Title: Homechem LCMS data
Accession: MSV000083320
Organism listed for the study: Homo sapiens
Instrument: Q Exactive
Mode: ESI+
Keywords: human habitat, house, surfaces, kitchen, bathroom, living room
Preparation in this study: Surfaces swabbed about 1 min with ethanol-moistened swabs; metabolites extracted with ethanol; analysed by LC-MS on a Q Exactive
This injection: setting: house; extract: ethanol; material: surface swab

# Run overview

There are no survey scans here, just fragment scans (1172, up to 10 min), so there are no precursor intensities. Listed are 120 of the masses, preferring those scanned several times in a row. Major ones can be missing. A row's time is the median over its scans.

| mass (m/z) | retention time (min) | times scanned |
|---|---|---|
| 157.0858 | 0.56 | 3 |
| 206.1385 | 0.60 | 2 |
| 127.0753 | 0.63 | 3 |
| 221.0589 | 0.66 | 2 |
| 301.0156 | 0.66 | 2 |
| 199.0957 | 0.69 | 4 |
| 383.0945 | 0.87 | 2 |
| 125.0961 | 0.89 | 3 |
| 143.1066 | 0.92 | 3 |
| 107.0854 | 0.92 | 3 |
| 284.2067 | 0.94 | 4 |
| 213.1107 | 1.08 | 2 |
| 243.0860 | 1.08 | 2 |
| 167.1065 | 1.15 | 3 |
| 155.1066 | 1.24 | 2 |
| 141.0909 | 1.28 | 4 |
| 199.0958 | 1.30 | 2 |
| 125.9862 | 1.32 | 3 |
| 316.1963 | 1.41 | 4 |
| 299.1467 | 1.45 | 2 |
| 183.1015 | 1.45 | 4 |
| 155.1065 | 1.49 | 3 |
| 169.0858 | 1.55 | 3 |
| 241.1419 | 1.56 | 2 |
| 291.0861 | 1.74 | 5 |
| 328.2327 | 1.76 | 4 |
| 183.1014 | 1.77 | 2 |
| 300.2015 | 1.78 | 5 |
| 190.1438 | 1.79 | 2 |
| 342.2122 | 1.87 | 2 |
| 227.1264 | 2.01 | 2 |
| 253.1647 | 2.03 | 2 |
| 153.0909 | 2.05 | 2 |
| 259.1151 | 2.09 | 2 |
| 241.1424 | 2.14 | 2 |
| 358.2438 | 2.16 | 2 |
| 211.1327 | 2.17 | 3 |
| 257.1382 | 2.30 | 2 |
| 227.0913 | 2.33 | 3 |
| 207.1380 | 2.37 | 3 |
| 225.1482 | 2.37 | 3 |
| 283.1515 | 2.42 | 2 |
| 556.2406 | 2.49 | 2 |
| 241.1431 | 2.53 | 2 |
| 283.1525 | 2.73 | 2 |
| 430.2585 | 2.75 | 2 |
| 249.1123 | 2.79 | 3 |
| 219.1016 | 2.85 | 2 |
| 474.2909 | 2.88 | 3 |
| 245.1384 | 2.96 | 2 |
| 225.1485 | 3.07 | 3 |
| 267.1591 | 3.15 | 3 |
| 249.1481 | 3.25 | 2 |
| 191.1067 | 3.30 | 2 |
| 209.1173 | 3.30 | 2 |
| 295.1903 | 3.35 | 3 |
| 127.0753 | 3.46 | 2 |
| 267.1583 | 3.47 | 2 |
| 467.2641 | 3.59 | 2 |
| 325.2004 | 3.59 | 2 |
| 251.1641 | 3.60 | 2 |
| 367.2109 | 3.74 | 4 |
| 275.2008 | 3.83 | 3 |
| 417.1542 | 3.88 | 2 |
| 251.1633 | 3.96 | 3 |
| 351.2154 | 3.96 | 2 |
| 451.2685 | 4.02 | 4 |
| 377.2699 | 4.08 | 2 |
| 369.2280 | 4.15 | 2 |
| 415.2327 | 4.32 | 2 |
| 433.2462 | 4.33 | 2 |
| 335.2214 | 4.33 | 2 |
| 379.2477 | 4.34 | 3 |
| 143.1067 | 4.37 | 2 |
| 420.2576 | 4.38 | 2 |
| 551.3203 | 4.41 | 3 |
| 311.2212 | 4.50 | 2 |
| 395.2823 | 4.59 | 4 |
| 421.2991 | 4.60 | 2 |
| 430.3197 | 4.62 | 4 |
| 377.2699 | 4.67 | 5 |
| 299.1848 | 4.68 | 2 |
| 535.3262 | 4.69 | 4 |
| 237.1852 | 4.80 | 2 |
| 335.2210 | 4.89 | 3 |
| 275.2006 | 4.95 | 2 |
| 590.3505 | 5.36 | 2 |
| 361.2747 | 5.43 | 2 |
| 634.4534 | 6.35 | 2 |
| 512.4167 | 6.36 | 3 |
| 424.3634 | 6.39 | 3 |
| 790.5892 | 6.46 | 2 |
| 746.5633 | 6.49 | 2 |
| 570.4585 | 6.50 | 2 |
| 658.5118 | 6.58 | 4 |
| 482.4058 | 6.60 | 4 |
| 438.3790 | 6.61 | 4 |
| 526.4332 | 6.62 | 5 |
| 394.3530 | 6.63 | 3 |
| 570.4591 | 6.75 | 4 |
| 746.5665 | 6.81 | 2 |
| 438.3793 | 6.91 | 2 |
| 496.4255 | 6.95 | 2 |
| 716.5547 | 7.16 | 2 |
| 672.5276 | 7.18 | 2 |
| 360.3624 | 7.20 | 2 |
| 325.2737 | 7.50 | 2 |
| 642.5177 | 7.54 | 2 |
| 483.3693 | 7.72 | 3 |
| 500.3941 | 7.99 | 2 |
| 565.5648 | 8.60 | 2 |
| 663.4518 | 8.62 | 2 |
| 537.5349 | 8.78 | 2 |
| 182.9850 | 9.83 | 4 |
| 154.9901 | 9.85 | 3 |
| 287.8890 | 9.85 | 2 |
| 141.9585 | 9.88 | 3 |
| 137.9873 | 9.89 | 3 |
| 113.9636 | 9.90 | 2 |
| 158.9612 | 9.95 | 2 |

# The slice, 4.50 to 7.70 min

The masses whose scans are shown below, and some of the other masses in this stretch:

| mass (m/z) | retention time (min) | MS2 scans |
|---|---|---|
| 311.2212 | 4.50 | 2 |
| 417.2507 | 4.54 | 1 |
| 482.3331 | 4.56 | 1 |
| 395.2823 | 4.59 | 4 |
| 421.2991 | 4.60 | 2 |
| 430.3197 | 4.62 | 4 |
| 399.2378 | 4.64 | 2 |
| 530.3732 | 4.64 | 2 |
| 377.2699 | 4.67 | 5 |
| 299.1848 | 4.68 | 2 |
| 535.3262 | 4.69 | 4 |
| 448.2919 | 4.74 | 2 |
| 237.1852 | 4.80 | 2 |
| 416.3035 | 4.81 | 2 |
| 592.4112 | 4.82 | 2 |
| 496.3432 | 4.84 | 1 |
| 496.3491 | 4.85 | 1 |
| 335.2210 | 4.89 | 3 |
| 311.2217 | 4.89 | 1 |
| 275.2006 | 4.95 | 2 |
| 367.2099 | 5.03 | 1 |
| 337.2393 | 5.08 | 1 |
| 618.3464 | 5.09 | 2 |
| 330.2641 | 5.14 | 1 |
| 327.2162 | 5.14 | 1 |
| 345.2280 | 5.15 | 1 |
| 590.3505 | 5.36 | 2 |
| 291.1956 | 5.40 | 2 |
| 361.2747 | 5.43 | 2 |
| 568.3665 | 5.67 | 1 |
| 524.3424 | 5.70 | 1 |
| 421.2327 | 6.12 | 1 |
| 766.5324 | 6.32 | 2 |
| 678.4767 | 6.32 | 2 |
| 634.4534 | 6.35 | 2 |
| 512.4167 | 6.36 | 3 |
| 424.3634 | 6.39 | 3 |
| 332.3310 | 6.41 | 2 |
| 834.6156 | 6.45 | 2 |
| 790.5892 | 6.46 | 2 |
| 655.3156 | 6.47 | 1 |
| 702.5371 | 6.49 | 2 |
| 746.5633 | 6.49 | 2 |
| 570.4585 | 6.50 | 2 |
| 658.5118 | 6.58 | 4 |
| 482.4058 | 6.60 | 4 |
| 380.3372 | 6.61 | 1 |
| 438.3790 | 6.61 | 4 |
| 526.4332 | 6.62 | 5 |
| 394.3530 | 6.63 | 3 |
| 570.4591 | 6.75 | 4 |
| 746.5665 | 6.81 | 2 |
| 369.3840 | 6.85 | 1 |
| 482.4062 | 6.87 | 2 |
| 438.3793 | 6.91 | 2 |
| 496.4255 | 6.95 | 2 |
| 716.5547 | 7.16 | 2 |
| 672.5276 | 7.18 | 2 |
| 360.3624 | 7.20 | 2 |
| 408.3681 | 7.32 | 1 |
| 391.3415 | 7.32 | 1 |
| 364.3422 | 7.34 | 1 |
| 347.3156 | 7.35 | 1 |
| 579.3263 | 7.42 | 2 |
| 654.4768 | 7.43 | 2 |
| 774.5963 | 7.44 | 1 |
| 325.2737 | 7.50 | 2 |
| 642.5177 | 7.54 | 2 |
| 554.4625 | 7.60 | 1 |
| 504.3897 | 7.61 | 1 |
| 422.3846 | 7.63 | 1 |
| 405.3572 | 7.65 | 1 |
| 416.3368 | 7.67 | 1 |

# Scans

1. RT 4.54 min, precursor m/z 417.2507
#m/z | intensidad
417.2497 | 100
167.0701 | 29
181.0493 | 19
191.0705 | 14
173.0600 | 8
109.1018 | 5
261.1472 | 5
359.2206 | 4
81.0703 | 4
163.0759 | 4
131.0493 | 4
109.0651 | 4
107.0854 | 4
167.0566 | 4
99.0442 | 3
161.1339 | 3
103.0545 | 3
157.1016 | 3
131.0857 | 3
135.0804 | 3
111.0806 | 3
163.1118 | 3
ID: By mass alone: 167.0566 C6H7N4O2+, 163.1118 C11H15O+, 157.1016 C12H13+, 135.0804 C9H11O+, 131.0857 C10H11+, 111.0806 C7H11O+, 109.0651 C7H9O+, 107.0854 C8H11+, 103.0545 C8H7+, 99.0442 C5H7O2+, 81.0703 C6H9+.

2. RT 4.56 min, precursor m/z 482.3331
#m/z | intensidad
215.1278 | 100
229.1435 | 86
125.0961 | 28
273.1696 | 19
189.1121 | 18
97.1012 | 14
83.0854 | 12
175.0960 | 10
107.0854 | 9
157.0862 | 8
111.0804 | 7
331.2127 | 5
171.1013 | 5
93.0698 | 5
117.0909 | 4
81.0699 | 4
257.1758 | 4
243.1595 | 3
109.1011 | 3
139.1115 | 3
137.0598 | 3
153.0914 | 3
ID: By mass alone: 171.1013 C9H15O3+, 157.0862 C8H13O3+, 125.0961 C8H13O+, 111.0804 C7H11O+, 107.0854 C8H11+, 97.1012 C7H13+, 93.0698 C7H9+, 83.0854 C6H11+.

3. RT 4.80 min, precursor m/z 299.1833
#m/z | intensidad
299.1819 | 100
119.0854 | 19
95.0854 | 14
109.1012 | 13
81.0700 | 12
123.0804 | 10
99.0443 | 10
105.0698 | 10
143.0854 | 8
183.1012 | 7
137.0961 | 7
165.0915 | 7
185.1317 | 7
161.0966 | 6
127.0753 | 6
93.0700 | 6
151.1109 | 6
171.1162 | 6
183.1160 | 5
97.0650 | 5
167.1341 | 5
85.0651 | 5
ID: By mass alone: 171.1162 C13H15+, 143.0854 C11H11+, 137.0961 C9H13O+, 127.0753 C7H11O2+, 123.0804 C8H11O+, 119.0854 C9H11+, 109.1012 C8H13+, 105.0698 C8H9+, 99.0443 C5H7O2+, 97.0650 C6H9O+, 95.0854 C7H11+, 93.0700 C7H9+, 85.0651 C5H9O+, 81.0700 C6H9+.

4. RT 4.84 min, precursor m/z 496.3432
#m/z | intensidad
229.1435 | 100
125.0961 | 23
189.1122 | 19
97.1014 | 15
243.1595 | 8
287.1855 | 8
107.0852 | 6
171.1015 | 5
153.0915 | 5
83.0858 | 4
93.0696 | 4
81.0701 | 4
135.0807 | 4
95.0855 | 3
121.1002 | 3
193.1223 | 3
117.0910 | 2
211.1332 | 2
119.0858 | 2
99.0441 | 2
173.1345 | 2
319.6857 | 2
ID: By mass alone: 171.1015 C9H15O3+, 125.0961 C8H13O+, 107.0852 C8H11+, 97.1014 C7H13+. Candidate ion formulas, none certain: C31H46NO4+, score 0.40.

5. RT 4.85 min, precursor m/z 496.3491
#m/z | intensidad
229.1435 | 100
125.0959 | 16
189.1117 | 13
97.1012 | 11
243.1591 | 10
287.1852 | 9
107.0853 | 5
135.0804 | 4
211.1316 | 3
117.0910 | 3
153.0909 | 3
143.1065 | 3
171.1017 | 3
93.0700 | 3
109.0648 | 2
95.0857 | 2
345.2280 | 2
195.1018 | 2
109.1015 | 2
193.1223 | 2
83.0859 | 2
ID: By mass alone: 125.0959 C8H13O+, 97.1012 C7H13+. Candidate ion formulas, none certain: C24H50NO9+, score 0.11.

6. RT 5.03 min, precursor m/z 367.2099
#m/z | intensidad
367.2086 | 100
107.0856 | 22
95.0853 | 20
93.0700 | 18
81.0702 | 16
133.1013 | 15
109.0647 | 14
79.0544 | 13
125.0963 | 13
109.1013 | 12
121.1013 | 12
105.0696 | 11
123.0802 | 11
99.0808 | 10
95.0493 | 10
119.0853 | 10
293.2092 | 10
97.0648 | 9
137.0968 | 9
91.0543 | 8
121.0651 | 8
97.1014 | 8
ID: Neutral losses: C2H2O3 to 293.2092. By mass alone: 133.1013 C10H13+, 125.0963 C8H13O+, 123.0802 C8H11O+, 121.1013 C9H13+, 121.0651 C8H9O+, 119.0853 C9H11+, 109.1013 C8H13+, 109.0647 C7H9O+, 107.0856 C8H11+, 105.0696 C8H9+, 99.0808 C6H11O+, 97.1014 C7H13+, 97.0648 C6H9O+, 95.0853 C7H11+, 95.0493 C6H7O+, 93.0700 C7H9+, 91.0543 C7H7+, 81.0702 C6H9+, 79.0544 C6H7+. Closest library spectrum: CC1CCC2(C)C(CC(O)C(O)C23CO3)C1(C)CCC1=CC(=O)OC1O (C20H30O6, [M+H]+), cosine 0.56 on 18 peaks; too weak to name it. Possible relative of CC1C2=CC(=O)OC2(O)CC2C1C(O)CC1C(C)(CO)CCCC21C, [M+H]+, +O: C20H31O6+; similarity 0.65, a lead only.

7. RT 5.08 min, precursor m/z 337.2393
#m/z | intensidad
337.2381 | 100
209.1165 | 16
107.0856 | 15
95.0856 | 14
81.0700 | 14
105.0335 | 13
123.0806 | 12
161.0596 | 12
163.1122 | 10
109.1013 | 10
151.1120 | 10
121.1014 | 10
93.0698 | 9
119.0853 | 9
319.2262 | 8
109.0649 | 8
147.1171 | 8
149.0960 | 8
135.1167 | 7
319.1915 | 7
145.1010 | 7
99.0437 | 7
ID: Tentative composition C20H33O4+. Estimated probability 0.80.
Peak assignments: 337.2381 C20H33O4+ precursor | 319.2262 C20H31O3+ | 209.1165 C12H17O3+ | 163.1122 C11H15O+ | 161.0596 C10H9O2+ | 151.1120 C10H15O+ | 149.0960 C10H13O+ | 147.1171 C11H15+ | 145.1010 C11H13+ | 135.1167 C10H15+ | 123.0806 C8H11O+ | 121.1014 C9H13+ | 119.0853 C9H11+ | 109.1013 C8H13+ | 109.0649 C7H9O+ | 107.0856 C8H11+ | 105.0335 C7H5O+ | 99.0437 C5H7O2+ | 95.0856 C7H11+ | 93.0698 C7H9+ | 81.0700 C6H9+

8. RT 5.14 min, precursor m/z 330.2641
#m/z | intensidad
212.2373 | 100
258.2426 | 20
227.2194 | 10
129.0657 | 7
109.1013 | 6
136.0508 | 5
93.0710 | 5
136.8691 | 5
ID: C18H36NO4+; most likely C18H35NO4 as [M+H]+. No structure assigned. Estimated probability 0.74.
Peak assignments: 258.2426 C15H32NO2+ | 212.2373 C14H30N+ | 109.1013 C8H13+

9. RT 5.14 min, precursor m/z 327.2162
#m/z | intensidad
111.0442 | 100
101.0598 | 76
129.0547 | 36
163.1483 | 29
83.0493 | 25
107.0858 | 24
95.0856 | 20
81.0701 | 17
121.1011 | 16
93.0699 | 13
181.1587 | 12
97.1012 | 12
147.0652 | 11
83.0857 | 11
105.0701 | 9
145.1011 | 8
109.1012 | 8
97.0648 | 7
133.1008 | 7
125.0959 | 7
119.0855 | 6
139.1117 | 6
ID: Tentative composition C18H31O5+. Estimated probability 0.85.
Peak assignments: 181.1587 C12H21O+ | 163.1483 C12H19+ | 147.0652 C6H11O4+ | 145.1011 C11H13+ | 139.1117 C9H15O+ | 133.1008 C10H13+ | 129.0547 C6H9O3+ | 125.0959 C8H13O+ | 121.1011 C9H13+ | 119.0855 C9H11+ | 111.0442 C6H7O2+ | 109.1012 C8H13+ | 107.0858 C8H11+ | 105.0701 C8H9+ | 101.0598 C5H9O2+ | 97.1012 C7H13+ | 97.0648 C6H9O+ | 95.0856 C7H11+ | 93.0699 C7H9+ | 83.0857 C6H11+ | 83.0493 C5H7O+ | 81.0701 C6H9+

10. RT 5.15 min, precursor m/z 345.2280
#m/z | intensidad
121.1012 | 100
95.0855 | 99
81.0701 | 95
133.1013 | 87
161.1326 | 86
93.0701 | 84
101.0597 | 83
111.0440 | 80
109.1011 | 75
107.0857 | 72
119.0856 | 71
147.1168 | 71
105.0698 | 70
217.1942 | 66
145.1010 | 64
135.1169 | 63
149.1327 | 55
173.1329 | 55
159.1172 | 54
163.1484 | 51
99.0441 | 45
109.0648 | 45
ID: Tentative composition C18H33O6+. This ion alone may not settle the call. Estimated probability 0.71.
Peak assignments: 217.1942 C16H25+ | 173.1329 C13H17+ | 163.1484 C12H19+ | 161.1326 C12H17+ | 159.1172 C12H15+ | 149.1327 C11H17+ | 147.1168 C11H15+ | 145.1010 C11H13+ | 135.1169 C10H15+ | 133.1013 C10H13+ | 121.1012 C9H13+ | 119.0856 C9H11+ | 111.0440 C6H7O2+ | 109.1011 C8H13+ | 109.0648 C7H9O+ | 107.0857 C8H11+ | 105.0698 C8H9+ | 101.0597 C5H9O2+ | 99.0441 C5H7O2+ | 95.0855 C7H11+ | 93.0701 C7H9+ | 81.0701 C6H9+

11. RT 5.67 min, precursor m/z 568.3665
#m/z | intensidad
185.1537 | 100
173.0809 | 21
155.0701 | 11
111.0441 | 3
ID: By mass alone: 173.0809 C8H13O4+, 155.0701 C8H11O3+. Candidate ion formulas, none certain: C31H54NO6S+, score 0.43.

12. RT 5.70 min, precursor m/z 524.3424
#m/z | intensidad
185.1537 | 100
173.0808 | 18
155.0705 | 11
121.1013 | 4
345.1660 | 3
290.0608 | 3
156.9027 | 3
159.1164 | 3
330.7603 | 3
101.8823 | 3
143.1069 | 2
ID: Candidate ion formulas, none certain: C25H50NO10+, score 0.84. The first would be C25H46O10 as [M+NH4]+. Assuming C25H50NO10+: peaks explained: 185.1537 C11H21O2+, 173.0808 C8H13O4+, 155.0705 C8H11O3+, 121.1013 C9H13+.

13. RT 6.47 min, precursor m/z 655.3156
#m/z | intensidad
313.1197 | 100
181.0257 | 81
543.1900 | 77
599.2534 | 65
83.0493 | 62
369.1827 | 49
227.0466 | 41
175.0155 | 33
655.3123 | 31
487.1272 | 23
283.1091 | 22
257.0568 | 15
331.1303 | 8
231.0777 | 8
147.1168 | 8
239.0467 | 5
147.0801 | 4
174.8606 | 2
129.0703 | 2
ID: Tentative composition C33H53O9P2+. Estimated probability 0.66.
Candidates for C33H52O9P2 [M+H]+, with the chance of each: CC(C)(C)c1ccc(OP(=O)(O)OCC2(CO)COP(=O)(Oc3ccc(C(C)(C)C)cc3C(C)(C)C)OC2)c(C(C)(C)C)c1 (in silico): 0.13 | not listed: 0.87
Peak assignments: 655.3123 C33H53O9P2+ precursor | 599.2534 C29H45O9P2+ | 543.1900 C25H37O9P2+ | 487.1272 C21H29O9P2+ | 369.1827 C19H30O5P+ | 331.1303 C15H24O6P+ | 313.1197 C15H22O5P+ | 283.1091 C14H20O4P+ | 257.0568 C11H14O5P+ | 239.0467 C11H12O4P+ | 231.0777 C10H16O4P+ | 227.0466 C10H12O4P+ | 181.0257 C5H10O5P+ | 175.0155 C6H8O4P+ | 147.1168 C11H15+ | 83.0493 C5H7O+

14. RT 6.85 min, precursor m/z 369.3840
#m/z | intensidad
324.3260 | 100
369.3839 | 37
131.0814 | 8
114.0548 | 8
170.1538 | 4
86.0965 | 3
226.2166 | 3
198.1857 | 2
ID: Likely Stearamidopropyl dimethylamine, CCCCCCCCCCCCCCCCCC(=O)NCCCN(C)C or a close isomer (C23H48N2O, [M+H]+). Estimated probability 0.80.
Peak assignments: 369.3839 C23H49N2O+ precursor | 324.3260 C21H42NO+ | 170.1538 C10H20NO+

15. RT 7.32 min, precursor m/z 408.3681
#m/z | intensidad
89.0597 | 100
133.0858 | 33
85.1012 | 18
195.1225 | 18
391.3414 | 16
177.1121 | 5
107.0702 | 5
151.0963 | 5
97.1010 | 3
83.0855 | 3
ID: Tentatively 2-[2-[2-(2-tetradecoxyethoxy)ethoxy]ethoxy]ethanol, CCCCCCCCCCCCCCOCCOCCOCCOCCO or a related isomer (C22H46O5, [M+NH4]+). Estimated probability 0.63.
Peak assignments: 391.3414 C22H47O5+ | 195.1225 C8H19O5+ | 151.0963 C6H15O4+ | 107.0702 C4H11O3+ | 85.1012 C6H13+

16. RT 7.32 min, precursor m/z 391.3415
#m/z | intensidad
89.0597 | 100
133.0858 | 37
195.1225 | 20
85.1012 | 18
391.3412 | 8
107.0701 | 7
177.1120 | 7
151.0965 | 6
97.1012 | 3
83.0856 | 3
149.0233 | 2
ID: Elutes with scan 15, and the two masses fit one molecule, C22H46O5, as [M+NH4]+ there and [M+H]+ here. That would make the ion C22H47O5+.
Peak assignments: 391.3412 C22H47O5+ precursor | 195.1225 C8H19O5+ | 151.0965 C6H15O4+ | 107.0701 C4H11O3+ | 85.1012 C6H13+

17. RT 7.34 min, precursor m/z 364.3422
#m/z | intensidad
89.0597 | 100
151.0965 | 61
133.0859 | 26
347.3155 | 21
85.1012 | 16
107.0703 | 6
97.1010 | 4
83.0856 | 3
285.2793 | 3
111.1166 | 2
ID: Tentatively 2-[2-(2-tetradecoxyethoxy)ethoxy]ethanol, CCCCCCCCCCCCCCOCCOCCOCCO or a related isomer (C20H42O4, [M+NH4]+). Estimated probability 0.61. Class: Organooxygen compounds.
Peak assignments: 347.3155 C20H43O4+ | 151.0965 C6H15O4+ | 107.0703 C4H11O3+ | 85.1012 C6H13+

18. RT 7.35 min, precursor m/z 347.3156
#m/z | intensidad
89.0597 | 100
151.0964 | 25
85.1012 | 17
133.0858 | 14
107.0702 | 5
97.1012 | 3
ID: Appears at about the same time as scan 17, and the two masses fit one molecule, C20H42O4, as [M+NH4]+ there and [M+H]+ here. So this ion is probably C20H43O4+.
Peak assignments: 151.0964 C6H15O4+ | 107.0702 C4H11O3+ | 85.1012 C6H13+

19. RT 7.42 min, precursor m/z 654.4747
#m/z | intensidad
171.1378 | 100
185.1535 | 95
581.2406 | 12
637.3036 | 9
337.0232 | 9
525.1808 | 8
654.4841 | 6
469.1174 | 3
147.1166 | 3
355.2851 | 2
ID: By mass alone: 171.1378 C10H19O2+. Candidate ion formulas, none certain: C40H64NO6+, score 0.11.

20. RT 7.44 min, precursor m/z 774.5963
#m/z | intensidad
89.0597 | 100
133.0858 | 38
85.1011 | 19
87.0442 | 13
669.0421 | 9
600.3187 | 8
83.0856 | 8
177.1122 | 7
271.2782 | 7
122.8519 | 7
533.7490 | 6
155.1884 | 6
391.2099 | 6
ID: C39H84NO13+; most likely C39H80O13 as [M+NH4]+. No structure assigned. Estimated probability 0.94.
Candidates for C39H80O13 [M+NH4]+, with the chance of each: CCCCCCCCCCCCCCCOCCOCCOCCOCCOCCOCCOCCOCCOCCOCCOCCOCCO: 0.49 | not listed: 0.51
Peak assignments: 177.1122 C8H17O4+ | 133.0858 C6H13O3+ | 89.0597 C4H9O2+ | 87.0442 C4H7O2+ | 85.1011 C6H13+ | 83.0856 C6H11+

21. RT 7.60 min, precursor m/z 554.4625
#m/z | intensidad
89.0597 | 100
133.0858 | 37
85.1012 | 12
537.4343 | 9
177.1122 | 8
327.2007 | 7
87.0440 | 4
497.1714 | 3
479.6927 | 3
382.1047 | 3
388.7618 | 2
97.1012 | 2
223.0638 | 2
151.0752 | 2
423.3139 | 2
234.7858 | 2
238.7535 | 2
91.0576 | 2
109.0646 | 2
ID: C29H64NO8+; most likely C29H60O8 as [M+NH4]+. No structure assigned. Estimated probability 0.94.
Candidates for C29H60O8 [M+NH4]+, with the chance of each: CCCCCCCCCCCCCCCOCCOCCOCCOCCOCCOCCOCCO: 0.43 | CC(C)CCCC(C)CCCC(C)CCOCCOCCOCCOCCOCCOCCOCCO: 0.04 | not listed: 0.53
Peak assignments: 537.4343 C29H61O8+ | 327.2007 C14H31O8+ | 87.0440 C4H7O2+ | 85.1012 C6H13+

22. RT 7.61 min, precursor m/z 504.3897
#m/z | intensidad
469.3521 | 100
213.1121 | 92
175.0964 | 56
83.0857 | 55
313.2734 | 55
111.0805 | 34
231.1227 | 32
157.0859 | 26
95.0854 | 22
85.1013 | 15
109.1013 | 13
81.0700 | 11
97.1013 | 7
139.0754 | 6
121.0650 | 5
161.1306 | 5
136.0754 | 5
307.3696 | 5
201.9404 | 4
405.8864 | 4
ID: C27H54NO7+; most likely C27H50O7 as [M+NH4]+. No structure assigned. Estimated probability 0.97. Class: Glycerolipids.
Peak assignments: 469.3521 C27H49O6+ | 313.2734 C19H37O3+ | 231.1227 C11H19O5+ | 213.1121 C11H17O4+ | 175.0964 C8H15O4+ | 157.0859 C8H13O3+ | 139.0754 C8H11O2+ | 121.0650 C8H9O+ | 111.0805 C7H11O+ | 109.1013 C8H13+ | 97.1013 C7H13+ | 95.0854 C7H11+ | 85.1013 C6H13+ | 83.0857 C6H11+ | 81.0700 C6H9+

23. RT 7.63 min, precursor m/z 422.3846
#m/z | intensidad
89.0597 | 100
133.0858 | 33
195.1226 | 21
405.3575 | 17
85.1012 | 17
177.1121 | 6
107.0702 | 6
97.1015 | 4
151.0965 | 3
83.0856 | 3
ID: Tentatively 2-[2-[2-(2-pentadecoxyethoxy)ethoxy]ethoxy]ethanol, CCCCCCCCCCCCCCCOCCOCCOCCOCCO or a related isomer (C23H48O5, [M+NH4]+). Estimated probability 0.52.
Peak assignments: 405.3575 C23H49O5+ | 195.1226 C8H19O5+ | 107.0702 C4H11O3+ | 97.1015 C7H13+ | 85.1012 C6H13+

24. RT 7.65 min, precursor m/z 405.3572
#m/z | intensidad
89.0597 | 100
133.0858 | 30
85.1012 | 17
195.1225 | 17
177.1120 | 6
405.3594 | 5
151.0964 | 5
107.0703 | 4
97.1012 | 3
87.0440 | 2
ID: Appears at about the same time as scan 23, and together they fit one molecule, C23H48O5, as [M+NH4]+ there and [M+H]+ here. The ion is then C23H49O5+.
Peak assignments: 405.3594 C23H49O5+ precursor | 195.1225 C8H19O5+ | 151.0964 C6H15O4+ | 107.0703 C4H11O3+ | 85.1012 C6H13+

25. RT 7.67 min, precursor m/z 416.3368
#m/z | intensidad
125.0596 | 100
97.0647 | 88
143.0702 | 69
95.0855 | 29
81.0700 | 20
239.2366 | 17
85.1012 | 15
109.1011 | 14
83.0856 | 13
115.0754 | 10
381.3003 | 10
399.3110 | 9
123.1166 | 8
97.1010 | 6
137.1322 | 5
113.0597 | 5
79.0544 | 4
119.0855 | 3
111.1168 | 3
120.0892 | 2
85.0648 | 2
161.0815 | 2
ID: Composition C23H46NO5+; not identified further. Estimated probability 1.00. Class: Fatty Acyls.
Peak assignments: 399.3110 C23H43O5+ | 381.3003 C23H41O4+ | 239.2366 C16H31O+ | 143.0702 C7H11O3+ | 137.1322 C10H17+ | 125.0596 C7H9O2+ | 123.1166 C9H15+ | 115.0754 C6H11O2+ | 113.0597 C6H9O2+ | 109.1011 C8H13+ | 97.1010 C7H13+ | 97.0647 C6H9O+ | 95.0855 C7H11+ | 85.1012 C6H13+ | 83.0856 C6H11+ | 81.0700 C6H9+ | 79.0544 C6H7+

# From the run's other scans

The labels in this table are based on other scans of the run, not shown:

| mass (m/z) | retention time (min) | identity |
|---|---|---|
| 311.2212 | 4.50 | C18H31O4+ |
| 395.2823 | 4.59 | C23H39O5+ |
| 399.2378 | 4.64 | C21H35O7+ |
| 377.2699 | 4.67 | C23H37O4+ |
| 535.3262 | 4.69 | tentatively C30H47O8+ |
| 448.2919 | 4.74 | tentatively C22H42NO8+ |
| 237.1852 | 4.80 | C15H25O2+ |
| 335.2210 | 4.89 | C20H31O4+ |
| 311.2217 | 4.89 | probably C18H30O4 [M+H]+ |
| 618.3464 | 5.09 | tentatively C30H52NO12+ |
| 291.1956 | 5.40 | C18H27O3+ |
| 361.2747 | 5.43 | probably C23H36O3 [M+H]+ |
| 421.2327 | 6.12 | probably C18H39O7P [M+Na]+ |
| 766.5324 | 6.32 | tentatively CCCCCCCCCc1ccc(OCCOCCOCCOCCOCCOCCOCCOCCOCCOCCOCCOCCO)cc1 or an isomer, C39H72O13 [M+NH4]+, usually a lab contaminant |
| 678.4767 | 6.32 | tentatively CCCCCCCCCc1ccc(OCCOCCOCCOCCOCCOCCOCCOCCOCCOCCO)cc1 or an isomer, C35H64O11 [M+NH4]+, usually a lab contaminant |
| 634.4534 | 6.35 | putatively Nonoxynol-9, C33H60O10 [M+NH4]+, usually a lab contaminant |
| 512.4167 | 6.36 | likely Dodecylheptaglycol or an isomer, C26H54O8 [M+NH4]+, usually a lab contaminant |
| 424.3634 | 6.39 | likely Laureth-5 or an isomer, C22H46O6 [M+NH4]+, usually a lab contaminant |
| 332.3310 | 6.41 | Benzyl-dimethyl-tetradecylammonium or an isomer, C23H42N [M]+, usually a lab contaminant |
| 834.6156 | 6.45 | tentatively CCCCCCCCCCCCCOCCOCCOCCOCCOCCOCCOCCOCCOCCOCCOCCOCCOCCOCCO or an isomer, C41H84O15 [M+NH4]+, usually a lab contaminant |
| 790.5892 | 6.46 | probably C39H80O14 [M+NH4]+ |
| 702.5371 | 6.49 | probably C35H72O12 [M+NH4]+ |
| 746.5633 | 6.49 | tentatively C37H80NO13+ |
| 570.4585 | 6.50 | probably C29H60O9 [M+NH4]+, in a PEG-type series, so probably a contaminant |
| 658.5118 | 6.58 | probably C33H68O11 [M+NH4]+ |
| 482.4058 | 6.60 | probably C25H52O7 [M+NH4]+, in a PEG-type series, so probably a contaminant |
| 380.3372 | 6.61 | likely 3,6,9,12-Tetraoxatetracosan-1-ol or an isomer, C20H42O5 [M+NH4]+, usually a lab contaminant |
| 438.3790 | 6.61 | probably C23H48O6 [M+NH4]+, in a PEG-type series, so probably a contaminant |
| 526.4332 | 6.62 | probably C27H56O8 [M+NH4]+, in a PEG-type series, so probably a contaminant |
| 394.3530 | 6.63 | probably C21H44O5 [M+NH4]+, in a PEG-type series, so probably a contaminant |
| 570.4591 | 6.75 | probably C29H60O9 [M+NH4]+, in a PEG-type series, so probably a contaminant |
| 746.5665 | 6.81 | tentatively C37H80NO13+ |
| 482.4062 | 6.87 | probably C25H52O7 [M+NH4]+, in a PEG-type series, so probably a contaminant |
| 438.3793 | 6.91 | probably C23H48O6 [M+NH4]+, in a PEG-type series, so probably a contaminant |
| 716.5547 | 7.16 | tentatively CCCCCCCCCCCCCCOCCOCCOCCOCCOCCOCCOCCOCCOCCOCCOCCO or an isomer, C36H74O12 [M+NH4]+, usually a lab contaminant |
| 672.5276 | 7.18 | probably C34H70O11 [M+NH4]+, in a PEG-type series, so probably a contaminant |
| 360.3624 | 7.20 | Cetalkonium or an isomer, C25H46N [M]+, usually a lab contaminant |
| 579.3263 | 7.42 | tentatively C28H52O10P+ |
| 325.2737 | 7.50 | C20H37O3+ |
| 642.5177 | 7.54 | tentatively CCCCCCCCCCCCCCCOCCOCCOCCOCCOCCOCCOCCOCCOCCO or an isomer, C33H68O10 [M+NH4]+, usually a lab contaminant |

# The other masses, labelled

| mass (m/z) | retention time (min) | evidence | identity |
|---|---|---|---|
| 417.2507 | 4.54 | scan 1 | not assigned |
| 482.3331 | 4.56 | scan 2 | not assigned |
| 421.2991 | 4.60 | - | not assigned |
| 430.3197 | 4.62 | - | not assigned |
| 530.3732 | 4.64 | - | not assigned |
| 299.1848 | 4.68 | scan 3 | not assigned |
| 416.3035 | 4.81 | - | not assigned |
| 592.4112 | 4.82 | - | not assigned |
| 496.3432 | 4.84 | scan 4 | not assigned |
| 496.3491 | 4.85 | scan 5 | not assigned |
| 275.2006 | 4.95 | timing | probably [M+H-2H2O]+ of the molecule that gives 311.2217 (C18H30O4) |
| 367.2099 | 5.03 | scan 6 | not assigned |
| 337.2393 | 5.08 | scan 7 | tentatively C20H33O4+ |
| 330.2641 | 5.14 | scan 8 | probably C18H35NO4 [M+H]+ |
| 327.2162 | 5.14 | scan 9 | tentatively C18H31O5+ |
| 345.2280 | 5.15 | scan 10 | tentatively C18H33O6+ |
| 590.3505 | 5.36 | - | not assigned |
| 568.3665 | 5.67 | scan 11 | not assigned |
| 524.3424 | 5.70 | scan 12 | not assigned |
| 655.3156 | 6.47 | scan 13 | tentatively C33H53O9P2+ |
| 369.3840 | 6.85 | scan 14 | likely Stearamidopropyl dimethylamine or an isomer, C23H48N2O [M+H]+, usually a lab contaminant |
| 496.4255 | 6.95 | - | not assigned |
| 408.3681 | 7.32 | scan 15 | tentatively 2-[2-[2-(2-tetradecoxyethoxy)ethoxy]ethoxy]ethanol or an isomer, C22H46O5 [M+NH4]+, usually a lab contaminant |
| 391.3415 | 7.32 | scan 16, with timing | probably [M+H]+ of the molecule that gives 408.3681 (C22H46O5), usually a lab contaminant |
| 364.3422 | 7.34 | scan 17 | tentatively 2-[2-(2-tetradecoxyethoxy)ethoxy]ethanol or an isomer, C20H42O4 [M+NH4]+, usually a lab contaminant |
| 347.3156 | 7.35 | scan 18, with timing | probably [M+H]+ of the molecule that gives 364.3422 (tentatively 2-[2-(2-tetradecoxyethoxy)ethoxy]ethanol or an isomer), usually a lab contaminant |
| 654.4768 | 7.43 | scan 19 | not assigned |
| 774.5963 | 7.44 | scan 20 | probably C39H80O13 [M+NH4]+, in a PEG-type series, so probably a contaminant |
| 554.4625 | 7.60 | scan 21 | probably C29H60O8 [M+NH4]+, in a PEG-type series, so probably a contaminant |
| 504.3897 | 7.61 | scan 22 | probably C27H50O7 [M+NH4]+ |
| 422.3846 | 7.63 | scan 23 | tentatively 2-[2-[2-(2-pentadecoxyethoxy)ethoxy]ethoxy]ethanol or an isomer, C23H48O5 [M+NH4]+, usually a lab contaminant |
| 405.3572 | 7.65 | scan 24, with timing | probably [M+H]+ of the molecule that gives 422.3846 (C23H48O5), usually a lab contaminant |
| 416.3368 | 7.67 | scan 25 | C23H46NO5+ |

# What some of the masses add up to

- At 4.89 min, 2 masses probably come from one molecule, C18H30O4: 311.2217 [M+H]+ and 275.2006 [M+H-2H2O]+.
- At 7.32 min, 2 masses probably come from one molecule, tentatively 2-[2-[2-(2-tetradecoxyethoxy)ethoxy]ethoxy]ethanol or an isomer (C22H46O5), usually a lab contaminant: 408.3681 [M+NH4]+ and 391.3415 [M+H]+.
- At 7.34 min, 2 masses probably come from one molecule, tentatively 2-[2-(2-tetradecoxyethoxy)ethoxy]ethanol or an isomer (C20H42O4), usually a lab contaminant: 364.3422 [M+NH4]+ and 347.3156 [M+H]+.
- At 7.63 min, 2 masses probably come from one molecule, tentatively 2-[2-[2-(2-pentadecoxyethoxy)ethoxy]ethoxy]ethanol or an isomer (C23H48O5), usually a lab contaminant: 422.3846 [M+NH4]+ and 405.3572 [M+H]+.